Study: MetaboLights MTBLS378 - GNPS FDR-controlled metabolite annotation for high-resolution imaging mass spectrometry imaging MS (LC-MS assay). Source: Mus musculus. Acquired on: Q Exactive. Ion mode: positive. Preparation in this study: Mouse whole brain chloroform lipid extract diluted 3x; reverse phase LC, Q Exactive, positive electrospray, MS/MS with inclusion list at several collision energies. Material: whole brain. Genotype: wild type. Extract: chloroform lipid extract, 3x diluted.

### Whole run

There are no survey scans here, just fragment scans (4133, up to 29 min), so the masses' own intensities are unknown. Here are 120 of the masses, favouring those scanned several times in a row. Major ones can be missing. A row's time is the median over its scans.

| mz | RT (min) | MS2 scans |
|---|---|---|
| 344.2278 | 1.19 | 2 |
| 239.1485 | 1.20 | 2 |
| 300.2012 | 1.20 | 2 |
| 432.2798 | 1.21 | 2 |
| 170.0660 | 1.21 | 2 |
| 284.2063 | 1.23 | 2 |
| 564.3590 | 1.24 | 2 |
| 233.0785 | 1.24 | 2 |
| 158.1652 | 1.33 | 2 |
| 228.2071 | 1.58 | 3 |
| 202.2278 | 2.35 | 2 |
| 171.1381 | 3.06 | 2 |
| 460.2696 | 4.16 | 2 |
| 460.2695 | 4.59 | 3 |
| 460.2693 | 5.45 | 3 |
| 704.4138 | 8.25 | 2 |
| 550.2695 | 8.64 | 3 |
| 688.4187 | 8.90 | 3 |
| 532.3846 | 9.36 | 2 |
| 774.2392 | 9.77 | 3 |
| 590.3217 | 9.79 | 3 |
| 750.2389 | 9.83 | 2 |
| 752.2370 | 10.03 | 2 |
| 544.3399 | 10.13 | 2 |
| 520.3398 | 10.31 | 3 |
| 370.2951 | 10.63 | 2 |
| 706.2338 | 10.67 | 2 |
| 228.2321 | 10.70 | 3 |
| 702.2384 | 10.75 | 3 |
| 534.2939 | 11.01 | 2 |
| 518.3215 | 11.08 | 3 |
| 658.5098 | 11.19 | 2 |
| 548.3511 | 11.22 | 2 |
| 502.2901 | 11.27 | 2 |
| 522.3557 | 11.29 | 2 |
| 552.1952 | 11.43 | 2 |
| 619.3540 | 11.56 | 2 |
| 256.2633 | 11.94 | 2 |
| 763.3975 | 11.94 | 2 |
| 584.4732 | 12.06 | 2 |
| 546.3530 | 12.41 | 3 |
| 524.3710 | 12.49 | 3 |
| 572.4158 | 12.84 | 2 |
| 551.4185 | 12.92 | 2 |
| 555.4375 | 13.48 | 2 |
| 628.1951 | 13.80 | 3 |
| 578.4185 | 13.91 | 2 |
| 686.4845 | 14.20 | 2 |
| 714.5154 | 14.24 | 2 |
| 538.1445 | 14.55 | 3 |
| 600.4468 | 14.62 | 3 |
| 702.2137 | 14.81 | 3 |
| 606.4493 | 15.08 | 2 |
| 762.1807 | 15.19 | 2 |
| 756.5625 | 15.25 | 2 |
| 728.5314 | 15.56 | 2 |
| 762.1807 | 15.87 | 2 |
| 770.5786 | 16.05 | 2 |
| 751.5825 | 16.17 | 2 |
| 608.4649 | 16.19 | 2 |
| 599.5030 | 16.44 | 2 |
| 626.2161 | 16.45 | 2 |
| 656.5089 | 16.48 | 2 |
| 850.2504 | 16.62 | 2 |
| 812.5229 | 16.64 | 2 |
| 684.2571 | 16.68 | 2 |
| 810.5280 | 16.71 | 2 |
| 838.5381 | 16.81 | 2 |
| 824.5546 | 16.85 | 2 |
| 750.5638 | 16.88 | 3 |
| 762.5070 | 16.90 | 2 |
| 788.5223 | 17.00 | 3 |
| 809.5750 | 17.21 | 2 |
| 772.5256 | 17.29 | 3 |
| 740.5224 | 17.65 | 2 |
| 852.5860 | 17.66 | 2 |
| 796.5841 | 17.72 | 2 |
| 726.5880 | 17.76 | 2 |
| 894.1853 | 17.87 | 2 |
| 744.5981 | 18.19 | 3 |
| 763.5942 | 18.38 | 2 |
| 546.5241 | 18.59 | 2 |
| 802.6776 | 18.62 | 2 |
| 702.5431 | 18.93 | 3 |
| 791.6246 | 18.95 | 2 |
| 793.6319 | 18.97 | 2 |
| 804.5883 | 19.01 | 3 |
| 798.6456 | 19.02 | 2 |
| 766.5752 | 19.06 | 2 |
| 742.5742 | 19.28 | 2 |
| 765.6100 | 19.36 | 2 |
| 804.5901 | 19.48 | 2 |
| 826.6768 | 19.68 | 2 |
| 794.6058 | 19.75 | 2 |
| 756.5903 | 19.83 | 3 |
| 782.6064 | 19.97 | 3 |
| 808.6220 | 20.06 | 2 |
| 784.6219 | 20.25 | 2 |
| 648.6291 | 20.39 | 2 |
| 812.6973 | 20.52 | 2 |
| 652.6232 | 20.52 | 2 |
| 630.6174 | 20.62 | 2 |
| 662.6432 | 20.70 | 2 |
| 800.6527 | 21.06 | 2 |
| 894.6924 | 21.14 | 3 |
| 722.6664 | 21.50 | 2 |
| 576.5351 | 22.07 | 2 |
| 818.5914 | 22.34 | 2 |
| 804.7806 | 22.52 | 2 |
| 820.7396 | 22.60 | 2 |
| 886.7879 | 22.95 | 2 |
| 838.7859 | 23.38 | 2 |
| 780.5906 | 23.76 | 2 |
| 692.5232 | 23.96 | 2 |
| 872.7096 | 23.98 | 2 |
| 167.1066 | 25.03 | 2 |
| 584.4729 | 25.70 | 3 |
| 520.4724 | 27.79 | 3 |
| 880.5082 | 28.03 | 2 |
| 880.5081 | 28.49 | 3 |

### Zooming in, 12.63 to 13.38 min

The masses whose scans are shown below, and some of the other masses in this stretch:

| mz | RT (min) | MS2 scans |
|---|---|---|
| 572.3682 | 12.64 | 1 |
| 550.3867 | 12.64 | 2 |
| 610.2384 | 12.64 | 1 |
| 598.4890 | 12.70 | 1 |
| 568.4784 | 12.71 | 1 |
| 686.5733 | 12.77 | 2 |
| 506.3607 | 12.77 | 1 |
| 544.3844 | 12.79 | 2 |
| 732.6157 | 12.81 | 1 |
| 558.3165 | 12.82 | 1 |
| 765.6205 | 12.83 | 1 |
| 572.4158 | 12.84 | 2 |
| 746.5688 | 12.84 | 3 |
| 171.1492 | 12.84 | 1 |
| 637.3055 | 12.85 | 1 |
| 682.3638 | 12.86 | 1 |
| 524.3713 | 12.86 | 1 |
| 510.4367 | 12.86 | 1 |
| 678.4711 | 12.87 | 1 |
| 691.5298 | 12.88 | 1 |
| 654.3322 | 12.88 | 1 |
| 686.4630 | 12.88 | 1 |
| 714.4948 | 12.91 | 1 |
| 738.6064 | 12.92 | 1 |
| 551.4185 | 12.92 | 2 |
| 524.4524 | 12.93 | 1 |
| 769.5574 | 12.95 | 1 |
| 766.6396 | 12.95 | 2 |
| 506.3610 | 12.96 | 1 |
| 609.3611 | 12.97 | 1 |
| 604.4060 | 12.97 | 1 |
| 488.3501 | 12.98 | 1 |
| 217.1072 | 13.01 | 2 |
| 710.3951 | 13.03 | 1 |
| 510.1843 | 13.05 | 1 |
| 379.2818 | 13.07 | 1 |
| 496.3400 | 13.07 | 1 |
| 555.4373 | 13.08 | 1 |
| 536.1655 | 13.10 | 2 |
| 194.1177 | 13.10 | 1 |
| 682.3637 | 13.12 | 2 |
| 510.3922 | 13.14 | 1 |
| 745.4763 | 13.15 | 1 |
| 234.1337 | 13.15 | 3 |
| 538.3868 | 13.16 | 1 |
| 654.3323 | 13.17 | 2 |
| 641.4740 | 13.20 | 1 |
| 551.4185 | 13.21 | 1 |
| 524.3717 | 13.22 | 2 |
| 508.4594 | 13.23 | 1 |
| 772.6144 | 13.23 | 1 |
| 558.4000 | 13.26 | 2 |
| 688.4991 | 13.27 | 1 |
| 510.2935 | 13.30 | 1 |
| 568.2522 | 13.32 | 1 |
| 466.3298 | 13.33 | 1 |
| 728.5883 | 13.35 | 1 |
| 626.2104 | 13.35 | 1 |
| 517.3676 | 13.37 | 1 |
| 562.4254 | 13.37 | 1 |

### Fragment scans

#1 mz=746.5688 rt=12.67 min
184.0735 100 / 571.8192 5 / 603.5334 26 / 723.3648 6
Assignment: C41H81NO8P+; most likely C41H80NO8P as [M+H]+. No structure assigned. Estimated probability 0.92. Likely class: Glycerophospholipids.
Peak assignments:
- 603.5334 C39H71O4+

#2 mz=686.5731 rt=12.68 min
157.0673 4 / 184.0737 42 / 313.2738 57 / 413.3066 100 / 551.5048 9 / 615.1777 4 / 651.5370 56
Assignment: Lipid: DG 16:0_24:6 (C43H72O5, [M+NH4]+).
Peak assignments:
- 313.2738 C19H37O3+
- 413.3066 C27H41O3+
- 551.5048 C35H67O4+
- 651.5370 C43H71O4+

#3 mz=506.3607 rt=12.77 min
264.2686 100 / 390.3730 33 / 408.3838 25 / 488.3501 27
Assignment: Probably CerP 26:1;O2, C26H52NO6P, as [M+H]+. Estimated probability 0.79.
Peak assignments:
- 264.2686 C18H34N+
- 408.3838 C26H50NO2+
- 488.3501 C26H51NO5P+

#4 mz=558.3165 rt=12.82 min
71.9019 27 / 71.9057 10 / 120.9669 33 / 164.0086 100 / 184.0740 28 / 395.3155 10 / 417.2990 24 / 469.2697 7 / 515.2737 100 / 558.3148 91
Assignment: Ion formula C26H50NNaO8P+; adduct and structure open. Estimated probability 1.00. Likely class: Glycerophospholipids.
Peak assignments:
- 164.0086 C2H8NNaO4P+
- 395.3155 C24H43O4+
- 417.2990 C24H42NaO4+
- 515.2737 C24H45NaO8P+
- 558.3148 C26H50NNaO8P+ precursor

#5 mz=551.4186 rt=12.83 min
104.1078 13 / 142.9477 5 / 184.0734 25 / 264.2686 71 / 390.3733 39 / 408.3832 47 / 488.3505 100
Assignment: Best ion formula, uncertain: C28H60N2O6P+. Estimated probability 0.67.
Ranked candidates for C28H56NO6P [M+NH4]+:
- CCCCCCCCCCCCCC=CC(O)C(COP(=O)(O)OCC)NC(=O)CCCCCCC (in silico) (9%)
- other (91%)
Peak assignments:
- 104.1078 C5H14NO+
- 264.2686 C18H34N+
- 390.3733 C26H48NO+
- 408.3832 C26H50NO2+
- 488.3505 C26H51NO5P+

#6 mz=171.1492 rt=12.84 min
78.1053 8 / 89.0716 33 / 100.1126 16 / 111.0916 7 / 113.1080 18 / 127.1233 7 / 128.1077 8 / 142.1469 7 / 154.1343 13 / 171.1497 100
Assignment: C9H19N2O+; most likely C9H18N2O as [M+H]+. No structure assigned. Estimated probability 0.80.
Peak assignments:
- 89.0716 C3H9N2O+
- 100.1126 C6H14N+
- 111.0916 C6H11N2+
- 113.1080 C6H13N2+
- 127.1233 C7H15N2+
- 128.1077 C7H14NO+
- 171.1497 C9H19N2O+ precursor

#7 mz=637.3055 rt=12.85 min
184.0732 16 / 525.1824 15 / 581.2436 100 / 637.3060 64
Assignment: Best ion formula, uncertain: C33H51O8P2+. This ion alone may not settle the call. Estimated probability 0.68.
Peak assignments:
- 525.1824 C25H35O8P2+
- 581.2436 C29H43O8P2+
- 637.3060 C33H51O8P2+ precursor

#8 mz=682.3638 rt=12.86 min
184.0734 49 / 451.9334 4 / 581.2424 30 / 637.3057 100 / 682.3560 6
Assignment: Precursor loses C2H7N to 637.3057. Formula candidates: C44H48N3O4+, score 0.09. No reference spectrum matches.

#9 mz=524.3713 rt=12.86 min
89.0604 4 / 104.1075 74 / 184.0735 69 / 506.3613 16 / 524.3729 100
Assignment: LPC 18:0, C26H54NO7P, [M+H]+; lysophosphatidylcholine by its class-specific fragments.
Peak assignments:
- 104.1075 C5H14NO+
- 506.3613 C26H53NO6P+
- 524.3729 C26H55NO7P+ precursor

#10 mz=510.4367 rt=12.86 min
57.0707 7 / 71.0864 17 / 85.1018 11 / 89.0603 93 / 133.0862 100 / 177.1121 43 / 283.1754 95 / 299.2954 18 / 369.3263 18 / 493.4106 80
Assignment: C27H60NO7+; most likely C27H56O7 as [M+NH4]+. No structure assigned. Estimated probability 0.95. Likely class: Organooxygen compounds.
Ranked candidates for C27H56O7 [M+NH4]+:
- CCCCCCCCCCCCCCCOCCOCCOCCOCCOCCOCCO (50%)
- other (50%)
Peak assignments:
- 57.0707 C4H9+
- 71.0864 C5H11+
- 85.1018 C6H13+
- 283.1754 C12H27O7+
- 493.4106 C27H57O7+

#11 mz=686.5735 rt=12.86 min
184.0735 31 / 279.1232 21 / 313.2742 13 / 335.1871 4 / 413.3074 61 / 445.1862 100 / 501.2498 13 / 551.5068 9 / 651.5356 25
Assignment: Level 3: DG 16:0_24:6 | C43H72O5 | [M+NH4]+.
Peak assignments:
- 279.1232 C15H19O5+
- 313.2742 C19H37O3+
- 335.1871 C19H27O5+
- 651.5356 C43H71O4+

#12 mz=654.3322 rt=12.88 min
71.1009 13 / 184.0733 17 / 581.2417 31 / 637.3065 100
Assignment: C33H54NO8P2+; most likely C33H50O8P2 as [M+NH4]+. No structure assigned. This scan alone may not settle the call. Estimated probability 0.74.
Ranked candidates for C33H50O8P2 [M+NH4]+:
- CC(C)(C)c1ccc(OP2(=O)OCC3(CO2)COP(=O)(Oc2ccc(C(C)(C)C)cc2C(C)(C)C)OC3)c(C(C)(C)C)c1 (32%)
- CC(C)(C)c1cccc(C(C)(C)C)c1OP1(=O)OCC2(CO1)COP(=O)(Oc1c(C(C)(C)C)cccc1C(C)(C)C)OC2 (in silico) (4%)
- other (64%)
Peak assignments:
- 581.2417 C29H43O8P2+
- 637.3065 C33H51O8P2+

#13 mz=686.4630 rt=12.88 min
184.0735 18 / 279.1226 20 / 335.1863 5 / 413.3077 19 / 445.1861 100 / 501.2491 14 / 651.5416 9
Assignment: C40H64NO8+; most likely C40H60O8 as [M+NH4]+. No structure assigned. Estimated probability 0.72.
Ranked candidates for C40H60O8 [M+NH4]+:
- CC(C)(C)c1cc(CCC(=O)OCC2(COC(=O)CCc3cc(C(C)(C)C)c(O)c(C(C)(C)C)c3)COCOC2)cc(C(C)(C)C)c1O (in silico) (17%)
- other (83%)
Peak assignments:
- 279.1226 C15H19O5+
- 335.1863 C19H27O5+
- 445.1861 C24H29O8+
- 501.2491 C28H37O8+

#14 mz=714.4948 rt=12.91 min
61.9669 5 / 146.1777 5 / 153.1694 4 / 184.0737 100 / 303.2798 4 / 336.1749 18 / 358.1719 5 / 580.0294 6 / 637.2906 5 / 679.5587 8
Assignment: Formula candidates: C42H68NO8+, score 0.23. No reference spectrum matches.

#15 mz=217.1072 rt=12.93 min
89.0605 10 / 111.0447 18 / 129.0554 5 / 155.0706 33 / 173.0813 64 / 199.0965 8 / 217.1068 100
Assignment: Ion formula C10H17O5+; adduct and structure open. This scan alone may not settle the call. Estimated probability 0.97.
Peak assignments:
- 89.0605 C4H9O2+
- 111.0447 C6H7O2+
- 129.0554 C6H9O3+
- 155.0706 C8H11O3+
- 173.0813 C8H13O4+
- 199.0965 C10H15O4+
- 217.1068 C10H17O5+ precursor

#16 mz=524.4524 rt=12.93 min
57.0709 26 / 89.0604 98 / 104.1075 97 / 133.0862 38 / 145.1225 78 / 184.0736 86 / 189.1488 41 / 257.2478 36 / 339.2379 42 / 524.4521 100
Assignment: By mass alone: 145.1225 C8H17O2+, 133.0862 C6H13O3+, 104.1075 C5H14NO+, 89.0604 C4H9O2+. Possible markers: 133.0862 (polyethylene glycol unit), 104.1075 (choline), 89.0604 (polyethylene glycol unit). Formula: undetermined. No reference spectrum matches.

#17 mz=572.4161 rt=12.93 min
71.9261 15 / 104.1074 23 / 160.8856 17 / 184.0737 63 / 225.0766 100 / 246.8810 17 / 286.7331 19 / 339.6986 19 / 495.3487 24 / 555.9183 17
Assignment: By mass alone: 104.1074 C5H14NO+. Possible markers: 104.1074 (choline). Formula: undetermined. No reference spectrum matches.

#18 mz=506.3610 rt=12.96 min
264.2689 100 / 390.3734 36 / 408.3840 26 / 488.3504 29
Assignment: Probably CerP 26:1;O2, C26H52NO6P, as [M+H]+. Estimated probability 0.80.
Peak assignments:
- 264.2689 C18H34N+
- 408.3840 C26H50NO2+
- 488.3504 C26H51NO5P+

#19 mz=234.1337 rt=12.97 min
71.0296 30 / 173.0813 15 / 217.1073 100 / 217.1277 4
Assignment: Lactone G (AA-DEG), O=C1CCCCC(=O)OCCOCCO1 or a close isomer (C10H16O5, [M+NH4]+). Estimated probability 0.92.
Ranked candidates for C10H16O5 [M+NH4]+:
- Lactone G (AA-DEG), O=C1CCCCC(=O)OCCOCCO1 (44%)
- other (56%)
Peak assignments:
- 173.0813 C8H13O4+
- 217.1073 C10H17O5+

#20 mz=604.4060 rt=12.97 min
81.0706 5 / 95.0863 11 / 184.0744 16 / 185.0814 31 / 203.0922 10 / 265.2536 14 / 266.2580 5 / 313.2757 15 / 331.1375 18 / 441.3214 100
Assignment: Best ion formula, uncertain: C31H58NO10+.
Peak assignments:
- 81.0706 C6H9+
- 95.0863 C7H11+
- 185.0814 C9H13O4+
- 203.0922 C9H15O5+
- 265.2536 C18H33O+
- 313.2757 C22H35N+•
- 441.3214 C25H45O6+

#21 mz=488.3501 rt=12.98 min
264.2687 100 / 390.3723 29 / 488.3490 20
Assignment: A weak lead: CerP 26:1;O2, C26H52NO6P, [M+H-H2O]+. Estimated probability 0.51.
Peak assignments:
- 264.2687 C18H34N+
- 390.3723 C26H48NO+
- 488.3490 C26H51NO5P+ precursor

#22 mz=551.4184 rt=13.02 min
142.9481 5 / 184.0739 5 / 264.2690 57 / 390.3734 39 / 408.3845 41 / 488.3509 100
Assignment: Best ion formula, uncertain: C28H60N2O6P+. Estimated probability 0.67.
Ranked candidates for C28H56NO6P [M+NH4]+:
- CCCCCCCCCCCCCC=CC(O)C(COP(=O)(O)OCC)NC(=O)CCCCCCC (in silico) (9%)
- other (91%)
Peak assignments:
- 264.2690 C18H34N+
- 390.3734 C26H48NO+
- 408.3845 C26H50NO2+
- 488.3509 C26H51NO5P+

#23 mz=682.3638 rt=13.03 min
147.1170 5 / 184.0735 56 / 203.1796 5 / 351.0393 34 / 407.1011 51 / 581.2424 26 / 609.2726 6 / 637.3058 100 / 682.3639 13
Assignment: Precursor loses C2H7N to 637.3058. By mass alone: 147.1170 C11H15+. Formula: undetermined. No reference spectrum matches.

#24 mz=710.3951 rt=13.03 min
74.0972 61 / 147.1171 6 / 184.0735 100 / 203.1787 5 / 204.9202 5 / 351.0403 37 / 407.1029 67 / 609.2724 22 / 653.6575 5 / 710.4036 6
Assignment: By mass alone: 147.1171 C11H15+, 74.0972 C4H12N+. Formula: undetermined. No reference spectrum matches.

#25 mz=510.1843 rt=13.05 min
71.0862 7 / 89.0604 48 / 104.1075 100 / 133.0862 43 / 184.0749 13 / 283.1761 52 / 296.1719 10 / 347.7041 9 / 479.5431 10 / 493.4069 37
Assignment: By mass alone: 133.0862 C6H13O3+, 104.1075 C5H14NO+, 89.0604 C4H9O2+, 71.0862 C5H11+. Possible markers: 133.0862 (polyethylene glycol unit), 104.1075 (choline), 89.0604 (polyethylene glycol unit). Formula candidates: C17H36NO14S+, score 0.16. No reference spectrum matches.

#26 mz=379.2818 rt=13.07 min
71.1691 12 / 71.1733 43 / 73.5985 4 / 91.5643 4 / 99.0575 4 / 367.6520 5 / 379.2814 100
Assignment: Ion formula C21H40NaO4+; adduct and structure open. This ion alone may not settle the call.

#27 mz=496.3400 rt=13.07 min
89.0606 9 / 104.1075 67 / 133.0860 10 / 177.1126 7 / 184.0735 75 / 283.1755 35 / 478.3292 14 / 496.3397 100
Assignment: LPC 16:0, C24H50NO7P, [M+H]+; lysophosphatidylcholine by its class-specific fragments.
Peak assignments:
- 104.1075 C5H14NO+
- 478.3292 C24H49NO6P+
- 496.3397 C24H51NO7P+ precursor

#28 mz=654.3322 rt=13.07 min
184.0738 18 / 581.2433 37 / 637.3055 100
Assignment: C33H54NO8P2+; most likely C33H50O8P2 as [M+NH4]+. No structure assigned. This scan alone may not settle the call. Estimated probability 0.75.
Ranked candidates for C33H50O8P2 [M+NH4]+:
- CC(C)(C)c1ccc(OP2(=O)OCC3(CO2)COP(=O)(Oc2ccc(C(C)(C)C)cc2C(C)(C)C)OC3)c(C(C)(C)C)c1 (32%)
- CC(C)(C)c1cccc(C(C)(C)C)c1OP1(=O)OCC2(CO1)COP(=O)(Oc1c(C(C)(C)C)cccc1C(C)(C)C)OC2 (in silico) (4%)
- other (64%)
Peak assignments:
- 581.2433 C29H43O8P2+
- 637.3055 C33H51O8P2+

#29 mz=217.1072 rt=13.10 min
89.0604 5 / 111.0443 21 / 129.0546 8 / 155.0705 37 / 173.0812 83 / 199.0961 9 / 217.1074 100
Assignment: Ion formula C10H17O5+; adduct and structure open. This scan alone may not settle the call. Estimated probability 0.97.
Peak assignments:
- 89.0604 C4H9O2+
- 111.0443 C6H7O2+
- 129.0546 C6H9O3+
- 155.0705 C8H11O3+
- 173.0812 C8H13O4+
- 199.0961 C10H15O4+
- 217.1074 C10H17O5+ precursor

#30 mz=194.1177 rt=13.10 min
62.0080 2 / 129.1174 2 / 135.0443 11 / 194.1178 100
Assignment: Ion formula C11H16NO2+; adduct and structure open. Estimated probability 0.98.
Peak assignments:
- 135.0443 C8H7O2+
- 194.1178 C11H16NO2+ precursor

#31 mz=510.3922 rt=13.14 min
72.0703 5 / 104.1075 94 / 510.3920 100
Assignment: C26H57NO6P+; most likely C26H56NO6P as [M+H]+. No structure assigned. Estimated probability 0.95.
Peak assignments:
- 104.1075 C5H14NO+
- 510.3920 C26H57NO6P+ precursor

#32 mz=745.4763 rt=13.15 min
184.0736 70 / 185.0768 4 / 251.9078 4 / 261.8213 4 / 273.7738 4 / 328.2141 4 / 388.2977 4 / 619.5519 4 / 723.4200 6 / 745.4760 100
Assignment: Probably PS 32:4, C38H66NO10P, as [M+NH4]+. Estimated probability 0.72.
Peak assignments:
- 388.2977 C21H43NO3P+
- 745.4760 C38H70N2O10P+ precursor

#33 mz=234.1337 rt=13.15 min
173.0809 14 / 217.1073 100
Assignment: Lactone G (AA-DEG), O=C1CCCCC(=O)OCCOCCO1 or a close isomer (C10H16O5, [M+NH4]+). Estimated probability 0.94.
Ranked candidates for C10H16O5 [M+NH4]+:
- Lactone G (AA-DEG), O=C1CCCCC(=O)OCCOCCO1 (46%)
- other (54%)
Peak assignments:
- 173.0809 C8H13O4+
- 217.1073 C10H17O5+

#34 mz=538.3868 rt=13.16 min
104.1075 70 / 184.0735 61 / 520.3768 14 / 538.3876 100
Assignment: Level 3: LPC 19:0 | C27H56NO7P | [M+H]+. The spectrum gives chain length, not branching or attachment site.
Peak assignments:
- 104.1075 C5H14NO+
- 520.3768 C27H55NO6P+
- 538.3876 C27H57NO7P+ precursor

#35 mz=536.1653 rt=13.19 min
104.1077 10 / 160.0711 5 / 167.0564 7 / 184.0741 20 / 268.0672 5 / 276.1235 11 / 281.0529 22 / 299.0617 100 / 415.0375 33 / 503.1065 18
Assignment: By mass alone: 167.0564 C6H7N4O2+, 104.1077 C5H14NO+. Formula: undetermined. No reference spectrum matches.

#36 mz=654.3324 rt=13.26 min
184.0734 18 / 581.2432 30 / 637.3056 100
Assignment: C33H54NO8P2+; most likely C33H50O8P2 as [M+NH4]+. No structure assigned. This scan alone may not settle the call. Estimated probability 0.75.
Ranked candidates for C33H50O8P2 [M+NH4]+:
- CC(C)(C)c1ccc(OP2(=O)OCC3(CO2)COP(=O)(Oc2ccc(C(C)(C)C)cc2C(C)(C)C)OC3)c(C(C)(C)C)c1 (32%)
- CC(C)(C)c1cccc(C(C)(C)C)c1OP1(=O)OCC2(CO1)COP(=O)(Oc1c(C(C)(C)C)cccc1C(C)(C)C)OC2 (in silico) (4%)
- other (64%)
Peak assignments:
- 581.2432 C29H43O8P2+
- 637.3056 C33H51O8P2+

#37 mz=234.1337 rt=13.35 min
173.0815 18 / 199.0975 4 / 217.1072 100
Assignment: Ion formula C10H20NO5+; adduct and structure open. Estimated probability 1.00.
Peak assignments:
- 173.0815 C8H13O4+
- 199.0975 C10H15O4+
- 217.1072 C10H17O5+

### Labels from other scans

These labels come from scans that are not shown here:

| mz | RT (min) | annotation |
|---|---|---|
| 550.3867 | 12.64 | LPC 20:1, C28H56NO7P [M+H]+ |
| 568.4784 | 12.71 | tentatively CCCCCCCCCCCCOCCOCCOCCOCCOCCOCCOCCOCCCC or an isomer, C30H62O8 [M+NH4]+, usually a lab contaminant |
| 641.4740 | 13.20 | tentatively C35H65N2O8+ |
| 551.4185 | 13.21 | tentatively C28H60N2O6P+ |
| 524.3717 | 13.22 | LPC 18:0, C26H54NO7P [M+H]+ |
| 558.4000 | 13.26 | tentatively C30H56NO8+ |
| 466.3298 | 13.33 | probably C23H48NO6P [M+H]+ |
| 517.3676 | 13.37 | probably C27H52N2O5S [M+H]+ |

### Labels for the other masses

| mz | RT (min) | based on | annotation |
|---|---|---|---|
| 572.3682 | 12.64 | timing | probably [M+Na]+ of the molecule that gives 550.3867 (LPC 20:1) |
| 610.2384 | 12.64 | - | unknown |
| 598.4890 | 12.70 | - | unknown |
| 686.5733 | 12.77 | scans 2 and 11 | DG 16:0_24:6, C43H72O5 [M+NH4]+ |
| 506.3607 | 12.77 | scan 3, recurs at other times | likely CerP 26:1;O2, C26H52NO6P [M+H]+, often an added standard (perhaps background, or a peak's tail) |
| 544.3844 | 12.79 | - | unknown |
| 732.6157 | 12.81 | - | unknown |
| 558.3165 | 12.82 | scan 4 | C26H50NNaO8P+ |
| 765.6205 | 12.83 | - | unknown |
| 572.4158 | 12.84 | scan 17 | unknown |
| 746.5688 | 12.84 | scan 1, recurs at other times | probably C41H80NO8P [M+H]+ (perhaps background, or a peak's tail) |
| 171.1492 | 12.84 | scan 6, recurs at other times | probably C9H18N2O [M+H]+ (perhaps background, or a peak's tail) |
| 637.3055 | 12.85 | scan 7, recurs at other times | tentatively C33H51O8P2+ (perhaps background, or a peak's tail) |
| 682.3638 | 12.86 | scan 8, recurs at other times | unknown (perhaps background, or a peak's tail) |
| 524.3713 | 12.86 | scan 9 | LPC 18:0, C26H54NO7P [M+H]+ |
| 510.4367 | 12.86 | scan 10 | probably C27H56O7 [M+NH4]+ |
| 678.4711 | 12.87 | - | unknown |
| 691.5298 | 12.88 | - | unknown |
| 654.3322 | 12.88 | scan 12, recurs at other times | probably C33H50O8P2 [M+NH4]+ (perhaps background, or a peak's tail) |
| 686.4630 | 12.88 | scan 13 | probably C40H60O8 [M+NH4]+ |
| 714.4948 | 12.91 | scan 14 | unknown |
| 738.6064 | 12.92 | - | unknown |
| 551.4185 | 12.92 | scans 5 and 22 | tentatively C28H60N2O6P+ |
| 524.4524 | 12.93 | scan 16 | unknown |
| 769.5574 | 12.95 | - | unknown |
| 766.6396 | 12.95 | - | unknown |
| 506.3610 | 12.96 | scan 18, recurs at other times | likely CerP 26:1;O2, C26H52NO6P [M+H]+, often an added standard (perhaps background, or a peak's tail) |
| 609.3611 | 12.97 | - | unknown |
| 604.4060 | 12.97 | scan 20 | tentatively C31H58NO10+ |
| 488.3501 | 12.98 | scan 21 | tentatively CerP 26:1;O2, C26H52NO6P [M+H-H2O]+, often an added standard |
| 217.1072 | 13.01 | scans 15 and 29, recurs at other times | probably C10H17O5+ (perhaps background, or a peak's tail) |
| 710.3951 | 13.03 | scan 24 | unknown |
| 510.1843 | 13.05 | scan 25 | unknown |
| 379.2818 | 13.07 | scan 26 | probably C21H40NaO4+ |
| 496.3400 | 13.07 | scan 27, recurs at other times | LPC 16:0, C24H50NO7P [M+H]+ (perhaps background, or a peak's tail) |
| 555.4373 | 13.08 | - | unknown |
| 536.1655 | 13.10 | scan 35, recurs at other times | unknown (perhaps background, or a peak's tail) |
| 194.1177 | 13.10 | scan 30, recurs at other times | C11H16NO2+ (perhaps background, or a peak's tail) |
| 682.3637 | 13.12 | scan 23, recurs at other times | unknown (perhaps background, or a peak's tail) |
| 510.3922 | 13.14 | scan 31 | probably C26H56NO6P [M+H]+ |
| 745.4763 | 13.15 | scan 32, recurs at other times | likely PS 32:4, C38H66NO10P [M+NH4]+ (perhaps background, or a peak's tail) |
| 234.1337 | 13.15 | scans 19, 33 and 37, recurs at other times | Lactone G (AA-DEG) or an isomer, C10H16O5 [M+NH4]+, usually a lab contaminant (perhaps background, or a peak's tail) |
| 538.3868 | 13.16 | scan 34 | LPC 19:0, C27H56NO7P [M+H]+ |
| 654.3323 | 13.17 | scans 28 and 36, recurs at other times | probably C33H50O8P2 [M+NH4]+ (perhaps background, or a peak's tail) |
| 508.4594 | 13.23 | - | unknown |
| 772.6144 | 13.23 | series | probably an ethoxylated polymer, in a series 44.026 Da apart in neutral mass |
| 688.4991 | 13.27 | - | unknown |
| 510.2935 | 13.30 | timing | probably [M+2Na-H]+ of the molecule that gives 466.3298 (C23H48NO6P) |
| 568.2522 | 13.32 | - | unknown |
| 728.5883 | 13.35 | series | probably an ethoxylated polymer, in a series 44.026 Da apart in neutral mass |
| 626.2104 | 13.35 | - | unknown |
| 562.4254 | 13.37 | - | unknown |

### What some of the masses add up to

- At 12.64 min, 2 masses probably come from one molecule, LPC 20:1 (C28H56NO7P): 550.3867 [M+H]+ and 572.3682 [M+Na]+.
- At 13.33 min, 2 masses probably come from one molecule, C23H48NO6P: 466.3298 [M+H]+ and 510.2935 [M+2Na-H]+.